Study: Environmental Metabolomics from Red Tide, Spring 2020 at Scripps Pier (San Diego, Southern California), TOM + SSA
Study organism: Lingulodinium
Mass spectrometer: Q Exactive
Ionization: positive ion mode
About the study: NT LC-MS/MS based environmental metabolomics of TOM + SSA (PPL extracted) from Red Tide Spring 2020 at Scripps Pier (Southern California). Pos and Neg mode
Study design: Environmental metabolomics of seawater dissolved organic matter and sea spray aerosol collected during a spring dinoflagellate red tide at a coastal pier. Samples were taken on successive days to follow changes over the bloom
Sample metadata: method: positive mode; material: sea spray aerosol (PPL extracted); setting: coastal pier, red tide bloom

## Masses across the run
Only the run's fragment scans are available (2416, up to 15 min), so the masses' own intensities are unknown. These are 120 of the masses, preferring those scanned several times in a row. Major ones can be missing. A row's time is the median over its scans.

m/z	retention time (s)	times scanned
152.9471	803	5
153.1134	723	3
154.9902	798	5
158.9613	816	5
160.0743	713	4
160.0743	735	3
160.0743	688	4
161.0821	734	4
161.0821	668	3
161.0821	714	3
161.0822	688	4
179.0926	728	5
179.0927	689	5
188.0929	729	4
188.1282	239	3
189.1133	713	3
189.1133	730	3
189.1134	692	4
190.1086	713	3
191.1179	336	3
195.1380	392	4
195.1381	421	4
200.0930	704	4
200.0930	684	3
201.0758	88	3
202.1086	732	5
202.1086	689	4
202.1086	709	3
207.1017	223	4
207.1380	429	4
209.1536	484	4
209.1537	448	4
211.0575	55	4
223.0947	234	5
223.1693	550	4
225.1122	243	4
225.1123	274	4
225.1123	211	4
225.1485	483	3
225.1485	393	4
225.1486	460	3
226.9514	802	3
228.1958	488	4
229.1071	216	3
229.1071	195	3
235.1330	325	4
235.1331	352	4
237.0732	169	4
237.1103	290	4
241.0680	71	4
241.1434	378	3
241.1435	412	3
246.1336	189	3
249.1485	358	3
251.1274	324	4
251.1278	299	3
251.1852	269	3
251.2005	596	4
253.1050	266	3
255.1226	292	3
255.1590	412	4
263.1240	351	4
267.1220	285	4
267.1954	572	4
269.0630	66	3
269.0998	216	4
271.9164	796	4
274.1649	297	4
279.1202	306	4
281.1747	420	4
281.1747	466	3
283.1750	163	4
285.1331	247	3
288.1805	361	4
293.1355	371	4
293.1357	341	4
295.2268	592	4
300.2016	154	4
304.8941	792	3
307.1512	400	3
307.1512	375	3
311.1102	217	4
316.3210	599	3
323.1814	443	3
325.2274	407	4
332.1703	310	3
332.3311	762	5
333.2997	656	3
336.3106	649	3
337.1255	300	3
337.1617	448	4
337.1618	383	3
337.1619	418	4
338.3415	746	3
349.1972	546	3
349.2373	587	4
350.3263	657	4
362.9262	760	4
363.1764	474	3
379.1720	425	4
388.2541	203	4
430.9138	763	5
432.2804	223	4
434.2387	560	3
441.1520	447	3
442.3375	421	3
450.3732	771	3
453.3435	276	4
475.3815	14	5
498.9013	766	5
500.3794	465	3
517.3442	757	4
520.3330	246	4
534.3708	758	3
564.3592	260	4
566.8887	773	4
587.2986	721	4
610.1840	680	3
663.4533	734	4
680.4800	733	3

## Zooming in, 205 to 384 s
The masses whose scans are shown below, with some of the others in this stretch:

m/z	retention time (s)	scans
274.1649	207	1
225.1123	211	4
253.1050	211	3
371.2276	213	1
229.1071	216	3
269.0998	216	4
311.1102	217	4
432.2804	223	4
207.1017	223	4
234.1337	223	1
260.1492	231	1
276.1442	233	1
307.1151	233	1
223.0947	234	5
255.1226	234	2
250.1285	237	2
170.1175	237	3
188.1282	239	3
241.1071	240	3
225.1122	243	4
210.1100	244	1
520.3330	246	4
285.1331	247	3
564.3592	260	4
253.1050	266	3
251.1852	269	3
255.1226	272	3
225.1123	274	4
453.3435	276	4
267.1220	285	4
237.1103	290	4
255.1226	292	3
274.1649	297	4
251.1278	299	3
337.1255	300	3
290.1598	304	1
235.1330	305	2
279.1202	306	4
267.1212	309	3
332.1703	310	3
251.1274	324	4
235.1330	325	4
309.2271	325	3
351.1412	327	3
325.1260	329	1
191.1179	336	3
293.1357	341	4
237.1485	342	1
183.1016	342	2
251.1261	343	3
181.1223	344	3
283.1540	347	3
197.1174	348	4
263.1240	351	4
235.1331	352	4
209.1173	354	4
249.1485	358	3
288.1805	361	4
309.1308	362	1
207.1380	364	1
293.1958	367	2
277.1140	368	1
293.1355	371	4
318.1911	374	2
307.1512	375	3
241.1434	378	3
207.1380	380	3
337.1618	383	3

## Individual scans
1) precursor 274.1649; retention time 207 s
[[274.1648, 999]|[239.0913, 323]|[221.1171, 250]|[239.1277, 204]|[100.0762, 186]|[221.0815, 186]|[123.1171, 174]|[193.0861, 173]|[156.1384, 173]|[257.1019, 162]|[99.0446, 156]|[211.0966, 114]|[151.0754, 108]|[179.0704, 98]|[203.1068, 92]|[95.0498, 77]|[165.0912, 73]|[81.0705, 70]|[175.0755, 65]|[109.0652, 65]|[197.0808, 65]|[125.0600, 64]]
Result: Best ion formula, uncertain: C13H24NO5+.
Peaks:
  274.1648 C13H24NO5+ precursor
  239.1277 C13H19O4+
  221.1171 C13H17O3+
  211.0966 C11H15O4+
  203.1068 C13H15O2+
  197.0808 C10H13O4+
  193.0861 C11H13O3+
  179.0704 C10H11O3+
  175.0755 C11H11O2+
  165.0912 C10H13O2+
  156.1384 C9H18NO+
  125.0600 C7H9O2+
  123.1171 C9H15+
  109.0652 C7H9O+
  99.0446 C5H7O2+
  95.0498 C6H7O+
  81.0705 C6H9+

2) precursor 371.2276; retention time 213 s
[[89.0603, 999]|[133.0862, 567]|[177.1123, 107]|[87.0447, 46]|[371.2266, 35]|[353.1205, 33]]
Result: The ion is C16H35O9+. Class: Organooxygen compounds.
Peaks:
  371.2266 C16H35O9+ precursor
  177.1123 C8H17O4+
  133.0862 C6H13O3+
  89.0603 C4H9O2+
  87.0447 C4H7O2+

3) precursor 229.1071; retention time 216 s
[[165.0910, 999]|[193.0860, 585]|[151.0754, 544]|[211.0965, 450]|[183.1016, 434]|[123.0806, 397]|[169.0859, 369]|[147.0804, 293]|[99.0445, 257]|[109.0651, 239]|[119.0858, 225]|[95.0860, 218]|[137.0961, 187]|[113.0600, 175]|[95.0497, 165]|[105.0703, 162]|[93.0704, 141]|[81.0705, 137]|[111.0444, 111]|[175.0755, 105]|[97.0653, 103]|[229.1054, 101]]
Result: Ion C11H17O5+, likely [M+H]+ of C11H16O5; structure open.
Peaks:
  229.1054 C11H17O5+ precursor
  211.0965 C11H15O4+
  193.0860 C11H13O3+
  183.1016 C10H15O3+
  175.0755 C11H11O2+
  169.0859 C9H13O3+
  165.0910 C10H13O2+
  151.0754 C9H11O2+
  147.0804 C10H11O+
  137.0961 C9H13O+
  119.0858 C9H11+
  113.0600 C6H9O2+
  111.0444 C6H7O2+
  109.0651 C7H9O+
  105.0703 C8H9+
  99.0445 C5H7O2+
  97.0653 C6H9O+
  95.0860 C7H11+
  95.0497 C6H7O+
  93.0704 C7H9+
  81.0705 C6H9+

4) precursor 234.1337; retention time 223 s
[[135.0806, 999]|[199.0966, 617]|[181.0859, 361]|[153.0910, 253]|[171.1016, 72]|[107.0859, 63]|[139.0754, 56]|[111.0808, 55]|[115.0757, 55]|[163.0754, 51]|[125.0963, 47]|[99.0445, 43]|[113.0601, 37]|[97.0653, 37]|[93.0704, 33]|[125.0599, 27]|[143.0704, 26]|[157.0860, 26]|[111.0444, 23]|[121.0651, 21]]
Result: The ion is C10H20NO5+.
Peaks:
  199.0966 C10H15O4+
  181.0859 C10H13O3+
  171.1016 C9H15O3+
  163.0754 C10H11O2+
  153.0910 C9H13O2+
  139.0754 C8H11O2+
  125.0963 C8H13O+
  115.0757 C6H11O2+
  111.0808 C7H11O+
  107.0859 C8H11+
  99.0445 C5H7O2+

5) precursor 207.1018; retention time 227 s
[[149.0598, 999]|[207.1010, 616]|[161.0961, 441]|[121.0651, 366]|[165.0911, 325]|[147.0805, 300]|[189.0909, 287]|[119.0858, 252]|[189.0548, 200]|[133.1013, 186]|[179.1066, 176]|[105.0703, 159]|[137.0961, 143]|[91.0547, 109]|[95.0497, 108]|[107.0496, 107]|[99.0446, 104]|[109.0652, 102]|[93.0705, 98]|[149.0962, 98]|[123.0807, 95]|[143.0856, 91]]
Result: The ion is C12H15O3+.
Peaks:
  207.1010 C12H15O3+ precursor
  189.0909 C12H13O2+
  179.1066 C11H15O2+
  165.0911 C10H13O2+
  161.0961 C11H13O+
  149.0962 C10H13O+
  149.0598 C9H9O2+
  147.0805 C10H11O+
  143.0856 C11H11+
  137.0961 C9H13O+
  133.1013 C10H13+
  121.0651 C8H9O+
  119.0858 C9H11+
  109.0652 C7H9O+
  107.0496 C7H7O+
  105.0703 C8H9+
  99.0446 C5H7O2+
  95.0497 C6H7O+
  93.0705 C7H9+
  91.0547 C7H7+

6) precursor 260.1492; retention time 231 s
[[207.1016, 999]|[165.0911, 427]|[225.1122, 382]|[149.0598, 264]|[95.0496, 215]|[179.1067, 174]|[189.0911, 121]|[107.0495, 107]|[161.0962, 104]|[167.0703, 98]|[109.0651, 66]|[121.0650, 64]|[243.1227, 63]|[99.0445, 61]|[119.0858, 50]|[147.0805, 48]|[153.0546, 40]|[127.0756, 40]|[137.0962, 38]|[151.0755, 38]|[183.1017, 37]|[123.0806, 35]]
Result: The ion is C12H22NO5+.
Peaks:
  243.1227 C12H19O5+
  225.1122 C12H17O4+
  207.1016 C12H15O3+
  189.0911 C12H13O2+
  179.1067 C11H15O2+
  167.0703 C9H11O3+
  165.0911 C10H13O2+
  161.0962 C11H13O+
  149.0598 C9H9O2+
  147.0805 C10H11O+
  127.0756 C7H11O2+
  121.0650 C8H9O+
  119.0858 C9H11+
  109.0651 C7H9O+
  107.0495 C7H7O+
  99.0445 C5H7O2+
  95.0496 C6H7O+

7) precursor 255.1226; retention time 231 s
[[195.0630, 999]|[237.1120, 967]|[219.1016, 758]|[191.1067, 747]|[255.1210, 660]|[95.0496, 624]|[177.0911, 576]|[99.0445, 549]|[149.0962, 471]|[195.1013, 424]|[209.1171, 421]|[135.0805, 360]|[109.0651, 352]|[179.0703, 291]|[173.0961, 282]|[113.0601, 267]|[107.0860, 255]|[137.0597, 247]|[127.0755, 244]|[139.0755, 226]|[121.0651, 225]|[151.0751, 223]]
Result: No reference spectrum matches. No confident formula. Mass differences fit H2O to 237.1120, 2 H2O to 219.1016, C2H4O2 to 195.1013, CH2O2 + H2O to 191.1067. Low-mass fragments fit 149.0962 C10H13O+, 127.0755 C7H11O2+, 121.0651 C8H9O+, 113.0601 C6H9O2+, 109.0651 C7H9O+, 107.0860 C8H11+, 99.0445 C5H7O2+, 95.0496 C6H7O+.

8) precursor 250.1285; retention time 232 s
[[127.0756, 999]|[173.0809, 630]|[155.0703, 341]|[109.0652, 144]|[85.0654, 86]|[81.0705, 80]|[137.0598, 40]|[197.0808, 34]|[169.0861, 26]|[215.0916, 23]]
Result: Ion C10H20NO6+, likely [M+NH4]+ of C10H16O6; structure open. Class: Carboxylic acids and derivatives.
Peaks:
  173.0809 C8H13O4+
  155.0703 C8H11O3+
  127.0756 C7H11O2+
  109.0652 C7H9O+
  85.0654 C5H9O+
  81.0705 C6H9+
Ranked candidates for C10H16O6 [M+NH4]+:
  10% 4-acetyloxyoctanedioic acid, CC(=O)OC(CCCC(=O)O)CCC(=O)O
  90% not listed

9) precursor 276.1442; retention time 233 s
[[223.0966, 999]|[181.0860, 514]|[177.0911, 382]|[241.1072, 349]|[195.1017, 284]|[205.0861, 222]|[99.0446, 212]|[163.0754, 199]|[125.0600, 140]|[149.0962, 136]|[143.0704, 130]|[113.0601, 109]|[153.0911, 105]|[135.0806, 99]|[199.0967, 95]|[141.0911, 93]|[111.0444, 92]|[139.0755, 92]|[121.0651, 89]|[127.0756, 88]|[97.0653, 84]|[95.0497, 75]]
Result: The ion is C12H22NO6+.
Peaks:
  241.1072 C12H17O5+
  223.0966 C12H15O4+
  205.0861 C12H13O3+
  199.0967 C10H15O4+
  195.1017 C11H15O3+
  181.0860 C10H13O3+
  177.0911 C11H13O2+
  163.0754 C10H11O2+
  153.0911 C9H13O2+
  149.0962 C10H13O+
  143.0704 C7H11O3+
  141.0911 C8H13O2+
  139.0755 C8H11O2+
  127.0756 C7H11O2+
  125.0600 C7H9O2+
  121.0651 C8H9O+
  113.0601 C6H9O2+
  111.0444 C6H7O2+
  99.0446 C5H7O2+
  97.0653 C6H9O+
  95.0497 C6H7O+

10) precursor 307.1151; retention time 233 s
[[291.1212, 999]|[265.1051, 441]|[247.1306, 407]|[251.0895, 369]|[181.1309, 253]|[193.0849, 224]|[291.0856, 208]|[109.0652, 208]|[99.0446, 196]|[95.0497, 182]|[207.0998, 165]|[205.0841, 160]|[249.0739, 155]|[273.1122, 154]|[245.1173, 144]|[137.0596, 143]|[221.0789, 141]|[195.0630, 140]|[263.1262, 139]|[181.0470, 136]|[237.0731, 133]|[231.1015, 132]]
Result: Best ion formula, uncertain: C14H20NaO6+.
Peaks:
  291.0856 C13H16NaO6+
  265.1051 C12H18NaO5+
  263.1262 C13H20NaO4+
  251.0895 C11H16NaO5+
  249.0739 C11H14NaO5+
  237.0731 C10H14NaO5+
  231.1015 C14H15O3+
  221.0789 C10H14NaO4+
  207.0998 C10H16NaO3+
  205.0841 C10H14NaO3+
  195.0630 C8H12NaO4+
  193.0849 C9H14NaO3+
  181.0470 C7H10NaO4+
  137.0596 C8H9O2+
  109.0652 C7H9O+
  99.0446 C5H7O2+
  95.0497 C6H7O+

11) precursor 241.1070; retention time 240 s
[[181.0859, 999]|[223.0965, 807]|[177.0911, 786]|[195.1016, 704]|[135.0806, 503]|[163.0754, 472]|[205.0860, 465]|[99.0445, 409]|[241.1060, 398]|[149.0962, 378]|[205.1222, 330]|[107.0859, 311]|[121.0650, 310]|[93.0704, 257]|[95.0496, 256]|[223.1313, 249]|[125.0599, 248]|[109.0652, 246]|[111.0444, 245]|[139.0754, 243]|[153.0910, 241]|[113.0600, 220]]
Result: Ion C12H17O5+, likely [M+H]+ of C12H16O5; structure open.
Peaks:
  241.1060 C12H17O5+ precursor
  223.0965 C12H15O4+
  205.0860 C12H13O3+
  195.1016 C11H15O3+
  181.0859 C10H13O3+
  177.0911 C11H13O2+
  163.0754 C10H11O2+
  153.0910 C9H13O2+
  149.0962 C10H13O+
  139.0754 C8H11O2+
  125.0599 C7H9O2+
  121.0650 C8H9O+
  113.0600 C6H9O2+
  111.0444 C6H7O2+
  109.0652 C7H9O+
  107.0859 C8H11+
  99.0445 C5H7O2+
  95.0496 C6H7O+
  93.0704 C7H9+

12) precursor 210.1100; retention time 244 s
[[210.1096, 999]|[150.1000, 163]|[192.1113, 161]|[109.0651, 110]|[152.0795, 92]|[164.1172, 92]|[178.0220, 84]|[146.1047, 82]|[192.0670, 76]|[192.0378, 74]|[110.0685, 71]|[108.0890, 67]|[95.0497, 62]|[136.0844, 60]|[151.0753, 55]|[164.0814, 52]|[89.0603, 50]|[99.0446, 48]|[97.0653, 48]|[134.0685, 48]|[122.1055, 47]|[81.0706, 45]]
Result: The ion is C9H17NNaO3+. Another ion of the same compound would help confirm this.

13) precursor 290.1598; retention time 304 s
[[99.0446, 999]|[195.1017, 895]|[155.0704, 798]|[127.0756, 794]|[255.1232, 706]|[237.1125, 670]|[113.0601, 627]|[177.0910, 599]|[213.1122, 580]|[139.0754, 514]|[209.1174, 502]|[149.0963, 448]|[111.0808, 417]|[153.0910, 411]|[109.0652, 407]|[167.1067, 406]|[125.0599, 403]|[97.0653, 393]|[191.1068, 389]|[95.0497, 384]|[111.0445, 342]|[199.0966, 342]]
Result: The ion is C13H24NO6+. A better scan would help confirm this.
Peaks:
  255.1232 C13H19O5+
  237.1125 C13H17O4+
  213.1122 C11H17O4+
  209.1174 C12H17O3+
  199.0966 C10H15O4+
  195.1017 C11H15O3+
  191.1068 C12H15O2+
  177.0910 C11H13O2+
  167.1067 C10H15O2+
  155.0704 C8H11O3+
  153.0910 C9H13O2+
  149.0963 C10H13O+
  139.0754 C8H11O2+
  127.0756 C7H11O2+
  125.0599 C7H9O2+
  113.0601 C6H9O2+
  111.0808 C7H11O+
  111.0445 C6H7O2+
  109.0652 C7H9O+
  99.0446 C5H7O2+
  97.0653 C6H9O+
  95.0497 C6H7O+

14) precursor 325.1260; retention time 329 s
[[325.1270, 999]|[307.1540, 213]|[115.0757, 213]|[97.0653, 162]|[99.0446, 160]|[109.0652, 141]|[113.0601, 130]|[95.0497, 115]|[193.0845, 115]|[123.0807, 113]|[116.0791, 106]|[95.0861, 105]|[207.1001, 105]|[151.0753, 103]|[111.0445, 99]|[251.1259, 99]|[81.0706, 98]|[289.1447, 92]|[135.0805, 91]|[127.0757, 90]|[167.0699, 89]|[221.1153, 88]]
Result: The ion is C14H22NaO7+. Another ion of the same compound would help confirm this.
Peaks:
  325.1270 C14H22NaO7+ precursor
  251.1259 C12H20NaO4+
  221.1153 C11H18NaO3+
  207.1001 C10H16NaO3+
  193.0845 C9H14NaO3+
  167.0699 C9H11O3+
  151.0753 C9H11O2+
  127.0757 C7H11O2+
  115.0757 C6H11O2+
  113.0601 C6H9O2+
  111.0445 C6H7O2+
  109.0652 C7H9O+
  99.0446 C5H7O2+
  97.0653 C6H9O+
  95.0861 C7H11+
  95.0497 C6H7O+
  81.0706 C6H9+

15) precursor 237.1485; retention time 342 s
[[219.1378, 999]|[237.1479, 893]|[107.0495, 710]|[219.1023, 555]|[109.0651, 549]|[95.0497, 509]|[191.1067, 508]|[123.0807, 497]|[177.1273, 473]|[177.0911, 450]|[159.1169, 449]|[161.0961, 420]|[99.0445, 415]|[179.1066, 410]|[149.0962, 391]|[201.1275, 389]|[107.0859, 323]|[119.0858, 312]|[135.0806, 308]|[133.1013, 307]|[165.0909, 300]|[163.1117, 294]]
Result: Ion C14H21O3+, likely [M+H]+ of C14H20O3; structure open.
Peaks:
  237.1479 C14H21O3+ precursor
  219.1378 C14H19O2+
  201.1275 C14H17O+
  191.1067 C12H15O2+
  179.1066 C11H15O2+
  177.1273 C12H17O+
  177.0911 C11H13O2+
  165.0909 C10H13O2+
  163.1117 C11H15O+
  161.0961 C11H13O+
  159.1169 C12H15+
  149.0962 C10H13O+
  133.1013 C10H13+
  119.0858 C9H11+
  109.0651 C7H9O+
  107.0859 C8H11+
  107.0495 C7H7O+
  99.0445 C5H7O2+
  95.0497 C6H7O+

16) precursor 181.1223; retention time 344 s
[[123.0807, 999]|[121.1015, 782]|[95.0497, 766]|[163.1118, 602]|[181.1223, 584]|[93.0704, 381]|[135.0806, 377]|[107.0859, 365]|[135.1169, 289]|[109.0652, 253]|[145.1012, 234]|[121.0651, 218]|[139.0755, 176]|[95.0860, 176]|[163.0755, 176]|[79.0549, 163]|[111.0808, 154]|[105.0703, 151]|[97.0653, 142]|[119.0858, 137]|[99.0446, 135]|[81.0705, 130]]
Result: The ion is C11H17O2+.
Peaks:
  181.1223 C11H17O2+ precursor
  163.1118 C11H15O+
  145.1012 C11H13+
  139.0755 C8H11O2+
  135.1169 C10H15+
  121.0651 C8H9O+
  119.0858 C9H11+
  111.0808 C7H11O+
  109.0652 C7H9O+
  107.0859 C8H11+
  105.0703 C8H9+
  99.0446 C5H7O2+
  97.0653 C6H9O+
  95.0860 C7H11+
  95.0497 C6H7O+
  93.0704 C7H9+
  81.0705 C6H9+
  79.0549 C6H7+

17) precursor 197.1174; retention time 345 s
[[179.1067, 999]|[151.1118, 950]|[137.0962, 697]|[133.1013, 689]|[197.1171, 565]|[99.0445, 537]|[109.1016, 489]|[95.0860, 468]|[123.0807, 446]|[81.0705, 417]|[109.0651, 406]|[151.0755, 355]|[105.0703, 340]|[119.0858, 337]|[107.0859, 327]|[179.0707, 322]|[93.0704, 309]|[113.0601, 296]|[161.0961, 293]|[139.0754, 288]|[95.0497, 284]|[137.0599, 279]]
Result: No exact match. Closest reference: 5-(6-Methyl-6-hydroxyheptyl)furan-2(5H)-one, CC(C)(O)CCCCCC1C=CC(=O)O1 ([M+H-H2O]+ 195.1380), shifted by +1.9793 (+O -CH2). That gives C11H17O3+. The link is tentative.
Peaks:
  197.1171 C11H17O3+ precursor
  179.1067 C11H15O2+
  161.0961 C11H13O+
  151.1118 C10H15O+
  151.0755 C9H11O2+
  139.0754 C8H11O2+
  137.0962 C9H13O+
  137.0599 C8H9O2+
  133.1013 C10H13+
  119.0858 C9H11+
  113.0601 C6H9O2+
  109.1016 C8H13+
  109.0651 C7H9O+
  107.0859 C8H11+
  105.0703 C8H9+
  99.0445 C5H7O2+
  95.0860 C7H11+
  95.0497 C6H7O+
  93.0704 C7H9+
  81.0705 C6H9+

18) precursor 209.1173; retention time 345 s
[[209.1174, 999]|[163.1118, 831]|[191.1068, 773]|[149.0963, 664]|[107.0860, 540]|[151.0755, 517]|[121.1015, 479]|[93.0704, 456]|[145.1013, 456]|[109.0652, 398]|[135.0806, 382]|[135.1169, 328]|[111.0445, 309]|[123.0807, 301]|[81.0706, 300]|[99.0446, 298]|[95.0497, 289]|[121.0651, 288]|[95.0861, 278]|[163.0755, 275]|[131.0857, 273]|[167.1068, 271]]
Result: The ion is C12H17O3+.
Peaks:
  209.1174 C12H17O3+ precursor
  191.1068 C12H15O2+
  167.1068 C10H15O2+
  163.1118 C11H15O+
  163.0755 C10H11O2+
  151.0755 C9H11O2+
  149.0963 C10H13O+
  145.1013 C11H13+
  135.1169 C10H15+
  131.0857 C10H11+
  121.0651 C8H9O+
  111.0445 C6H7O2+
  109.0652 C7H9O+
  107.0860 C8H11+
  99.0446 C5H7O2+
  95.0861 C7H11+
  95.0497 C6H7O+
  93.0704 C7H9+
  81.0706 C6H9+

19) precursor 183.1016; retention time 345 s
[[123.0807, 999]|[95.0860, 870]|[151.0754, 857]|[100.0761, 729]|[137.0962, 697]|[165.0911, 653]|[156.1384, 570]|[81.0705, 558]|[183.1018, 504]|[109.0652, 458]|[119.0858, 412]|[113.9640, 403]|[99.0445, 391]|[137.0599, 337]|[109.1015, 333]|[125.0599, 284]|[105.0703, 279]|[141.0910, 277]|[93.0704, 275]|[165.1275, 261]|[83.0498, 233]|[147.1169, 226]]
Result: The ion is C10H15O3+.
Peaks:
  183.1018 C10H15O3+ precursor
  165.0911 C10H13O2+
  151.0754 C9H11O2+
  141.0910 C8H13O2+
  137.0962 C9H13O+
  137.0599 C8H9O2+
  125.0599 C7H9O2+
  119.0858 C9H11+
  109.1015 C8H13+
  109.0652 C7H9O+
  105.0703 C8H9+
  99.0445 C5H7O2+
  95.0860 C7H11+
  93.0704 C7H9+
  83.0498 C5H7O+
  81.0705 C6H9+

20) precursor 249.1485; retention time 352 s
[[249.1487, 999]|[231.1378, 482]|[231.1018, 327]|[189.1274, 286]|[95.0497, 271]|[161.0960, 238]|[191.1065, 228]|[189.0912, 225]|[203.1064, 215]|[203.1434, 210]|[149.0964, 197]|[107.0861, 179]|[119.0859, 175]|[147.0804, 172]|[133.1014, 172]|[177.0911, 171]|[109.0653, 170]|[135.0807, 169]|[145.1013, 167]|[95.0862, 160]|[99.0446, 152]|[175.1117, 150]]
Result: Ion C15H21O3+, likely [M+H]+ of C15H20O3; structure open.
Peaks:
  249.1487 C15H21O3+ precursor
  231.1378 C15H19O2+
  203.1434 C14H19O+
  203.1064 C13H15O2+
  191.1065 C12H15O2+
  189.1274 C13H17O+
  189.0912 C12H13O2+
  177.0911 C11H13O2+
  175.1117 C12H15O+
  161.0960 C11H13O+
  149.0964 C10H13O+
  147.0804 C10H11O+
  145.1013 C11H13+
  133.1014 C10H13+
  119.0859 C9H11+
  109.0653 C7H9O+
  107.0861 C8H11+
  99.0446 C5H7O2+
  95.0862 C7H11+
  95.0497 C6H7O+

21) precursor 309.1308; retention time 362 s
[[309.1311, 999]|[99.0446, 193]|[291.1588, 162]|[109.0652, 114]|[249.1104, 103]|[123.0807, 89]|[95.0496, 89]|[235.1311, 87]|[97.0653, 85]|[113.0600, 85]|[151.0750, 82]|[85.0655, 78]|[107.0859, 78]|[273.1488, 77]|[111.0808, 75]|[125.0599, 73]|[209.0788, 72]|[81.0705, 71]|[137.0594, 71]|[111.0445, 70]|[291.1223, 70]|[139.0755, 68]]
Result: Best ion formula, uncertain: C14H22NaO6+. Another ion of the same compound would help confirm this.
Peaks:
  309.1311 C14H22NaO6+ precursor
  249.1104 C12H18NaO4+
  235.1311 C12H20NaO3+
  209.0788 C9H14NaO4+
  151.0750 C9H11O2+
  139.0755 C8H11O2+
  137.0594 C8H9O2+
  125.0599 C7H9O2+
  113.0600 C6H9O2+
  111.0808 C7H11O+
  111.0445 C6H7O2+
  109.0652 C7H9O+
  107.0859 C8H11+
  99.0446 C5H7O2+
  97.0653 C6H9O+
  95.0496 C6H7O+
  85.0655 C5H9O+
  81.0705 C6H9+

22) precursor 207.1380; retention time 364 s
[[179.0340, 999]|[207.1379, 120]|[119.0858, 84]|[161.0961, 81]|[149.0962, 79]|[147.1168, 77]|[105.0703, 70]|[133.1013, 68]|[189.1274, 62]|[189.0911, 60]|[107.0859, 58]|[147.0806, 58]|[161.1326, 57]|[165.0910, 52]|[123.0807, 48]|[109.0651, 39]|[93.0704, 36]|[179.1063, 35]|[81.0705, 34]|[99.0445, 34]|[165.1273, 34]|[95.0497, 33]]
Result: The ion is C13H19O2+. Some main peaks are unassigned, so the spectrum may be mixed.

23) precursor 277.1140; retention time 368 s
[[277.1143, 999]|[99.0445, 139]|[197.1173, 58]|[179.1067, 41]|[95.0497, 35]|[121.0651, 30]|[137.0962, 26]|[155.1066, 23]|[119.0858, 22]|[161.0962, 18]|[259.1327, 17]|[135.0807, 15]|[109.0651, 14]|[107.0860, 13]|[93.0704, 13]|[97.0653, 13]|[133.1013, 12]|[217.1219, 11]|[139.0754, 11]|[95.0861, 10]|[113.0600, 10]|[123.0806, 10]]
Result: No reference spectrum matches. No confident formula. Low-mass fragments fit 155.1066 C9H15O2+.

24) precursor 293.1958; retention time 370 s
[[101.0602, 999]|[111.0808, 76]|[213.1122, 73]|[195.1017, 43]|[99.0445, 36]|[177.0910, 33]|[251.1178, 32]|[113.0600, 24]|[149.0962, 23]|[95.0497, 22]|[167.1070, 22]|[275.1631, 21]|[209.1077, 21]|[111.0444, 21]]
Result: Ion C14H29O6+, likely [M+H]+ of C14H28O6; structure open.
Peaks:
  213.1122 C11H17O4+
  195.1017 C11H15O3+
  111.0808 C7H11O+
  101.0602 C5H9O2+

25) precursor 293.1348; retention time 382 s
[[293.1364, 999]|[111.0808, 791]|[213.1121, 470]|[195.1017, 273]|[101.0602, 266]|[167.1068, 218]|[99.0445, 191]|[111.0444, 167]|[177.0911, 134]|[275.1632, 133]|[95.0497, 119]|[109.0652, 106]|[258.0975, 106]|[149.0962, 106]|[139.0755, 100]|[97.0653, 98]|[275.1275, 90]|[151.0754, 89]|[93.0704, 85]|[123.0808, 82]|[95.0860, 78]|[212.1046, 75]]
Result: Best ion formula, uncertain: C14H22NaO5+. A better scan would help confirm this.
Peaks:
  293.1364 C14H22NaO5+ precursor
  213.1121 C11H17O4+
  195.1017 C11H15O3+
  177.0911 C11H13O2+
  167.1068 C10H15O2+
  151.0754 C9H11O2+
  149.0962 C10H13O+
  139.0755 C8H11O2+
  111.0808 C7H11O+
  111.0444 C6H7O2+
  109.0652 C7H9O+
  101.0602 C5H9O2+
  99.0445 C5H7O2+
  97.0653 C6H9O+
  95.0860 C7H11+
  95.0497 C6H7O+
  93.0704 C7H9+

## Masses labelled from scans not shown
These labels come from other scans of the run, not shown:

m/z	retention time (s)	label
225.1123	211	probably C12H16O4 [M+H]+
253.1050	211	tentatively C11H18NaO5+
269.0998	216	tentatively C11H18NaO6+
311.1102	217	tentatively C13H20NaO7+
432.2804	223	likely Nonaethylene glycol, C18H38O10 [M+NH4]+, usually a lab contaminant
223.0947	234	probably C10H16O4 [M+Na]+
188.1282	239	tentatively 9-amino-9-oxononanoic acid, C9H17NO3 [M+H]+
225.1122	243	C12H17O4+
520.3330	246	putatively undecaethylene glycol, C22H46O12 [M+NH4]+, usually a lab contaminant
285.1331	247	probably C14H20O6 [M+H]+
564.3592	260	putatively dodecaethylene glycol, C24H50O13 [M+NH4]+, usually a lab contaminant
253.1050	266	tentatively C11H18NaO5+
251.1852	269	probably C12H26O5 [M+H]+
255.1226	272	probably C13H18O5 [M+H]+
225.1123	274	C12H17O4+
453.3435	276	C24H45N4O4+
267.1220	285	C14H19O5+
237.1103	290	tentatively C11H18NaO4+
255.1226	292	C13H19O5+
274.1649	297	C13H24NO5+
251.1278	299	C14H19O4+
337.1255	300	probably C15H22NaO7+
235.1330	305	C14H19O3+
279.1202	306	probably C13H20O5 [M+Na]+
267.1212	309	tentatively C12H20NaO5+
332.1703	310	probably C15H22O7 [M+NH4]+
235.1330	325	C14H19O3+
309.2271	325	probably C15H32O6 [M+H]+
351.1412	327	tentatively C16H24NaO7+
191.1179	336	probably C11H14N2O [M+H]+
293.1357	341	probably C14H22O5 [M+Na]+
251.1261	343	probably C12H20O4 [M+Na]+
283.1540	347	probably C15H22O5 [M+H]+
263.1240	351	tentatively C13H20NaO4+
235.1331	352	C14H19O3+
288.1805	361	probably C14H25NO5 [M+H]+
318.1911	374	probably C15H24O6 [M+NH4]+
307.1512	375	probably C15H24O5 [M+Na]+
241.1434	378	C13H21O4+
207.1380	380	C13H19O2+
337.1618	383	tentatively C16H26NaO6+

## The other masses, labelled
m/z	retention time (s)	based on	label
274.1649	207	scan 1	tentatively C13H24NO5+
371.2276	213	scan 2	C16H35O9+
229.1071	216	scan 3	probably C11H16O5 [M+H]+
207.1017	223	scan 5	C12H15O3+
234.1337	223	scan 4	C10H20NO5+
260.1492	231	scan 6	C12H22NO5+
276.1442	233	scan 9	C12H22NO6+
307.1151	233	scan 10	tentatively C14H20NaO6+
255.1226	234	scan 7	unlabelled
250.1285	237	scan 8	probably C10H16O6 [M+NH4]+
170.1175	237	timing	probably [M+H-H2O]+ of the molecule that gives 188.1282 (tentatively 9-amino-9-oxononanoic acid)
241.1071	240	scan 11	probably C12H16O5 [M+H]+
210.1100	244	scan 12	probably C9H17NNaO3+
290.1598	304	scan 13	probably C13H24NO6+
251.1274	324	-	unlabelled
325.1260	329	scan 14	probably C14H22NaO7+
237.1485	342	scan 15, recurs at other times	probably C14H20O3 [M+H]+ (perhaps background, or a peak's tail)
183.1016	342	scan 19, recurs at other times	C10H15O3+ (perhaps background, or a peak's tail)
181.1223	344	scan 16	C11H17O2+
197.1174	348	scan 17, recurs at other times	C11H17O3+ (perhaps background, or a peak's tail)
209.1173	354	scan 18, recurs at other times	C12H17O3+ (perhaps background, or a peak's tail)
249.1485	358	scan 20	probably C15H20O3 [M+H]+
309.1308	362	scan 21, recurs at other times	tentatively C14H22NaO6+ (perhaps background, or a peak's tail)
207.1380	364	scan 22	probably C13H19O2+ (the spectrum may be mixed)
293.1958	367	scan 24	probably C14H28O6 [M+H]+
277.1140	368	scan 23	unlabelled
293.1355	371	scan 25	tentatively C14H22NaO5+

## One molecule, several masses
- At 239 s, 2 masses probably come from one molecule, tentatively 9-amino-9-oxononanoic acid (C9H17NO3): 188.1282 [M+H]+ and 170.1175 [M+H-H2O]+.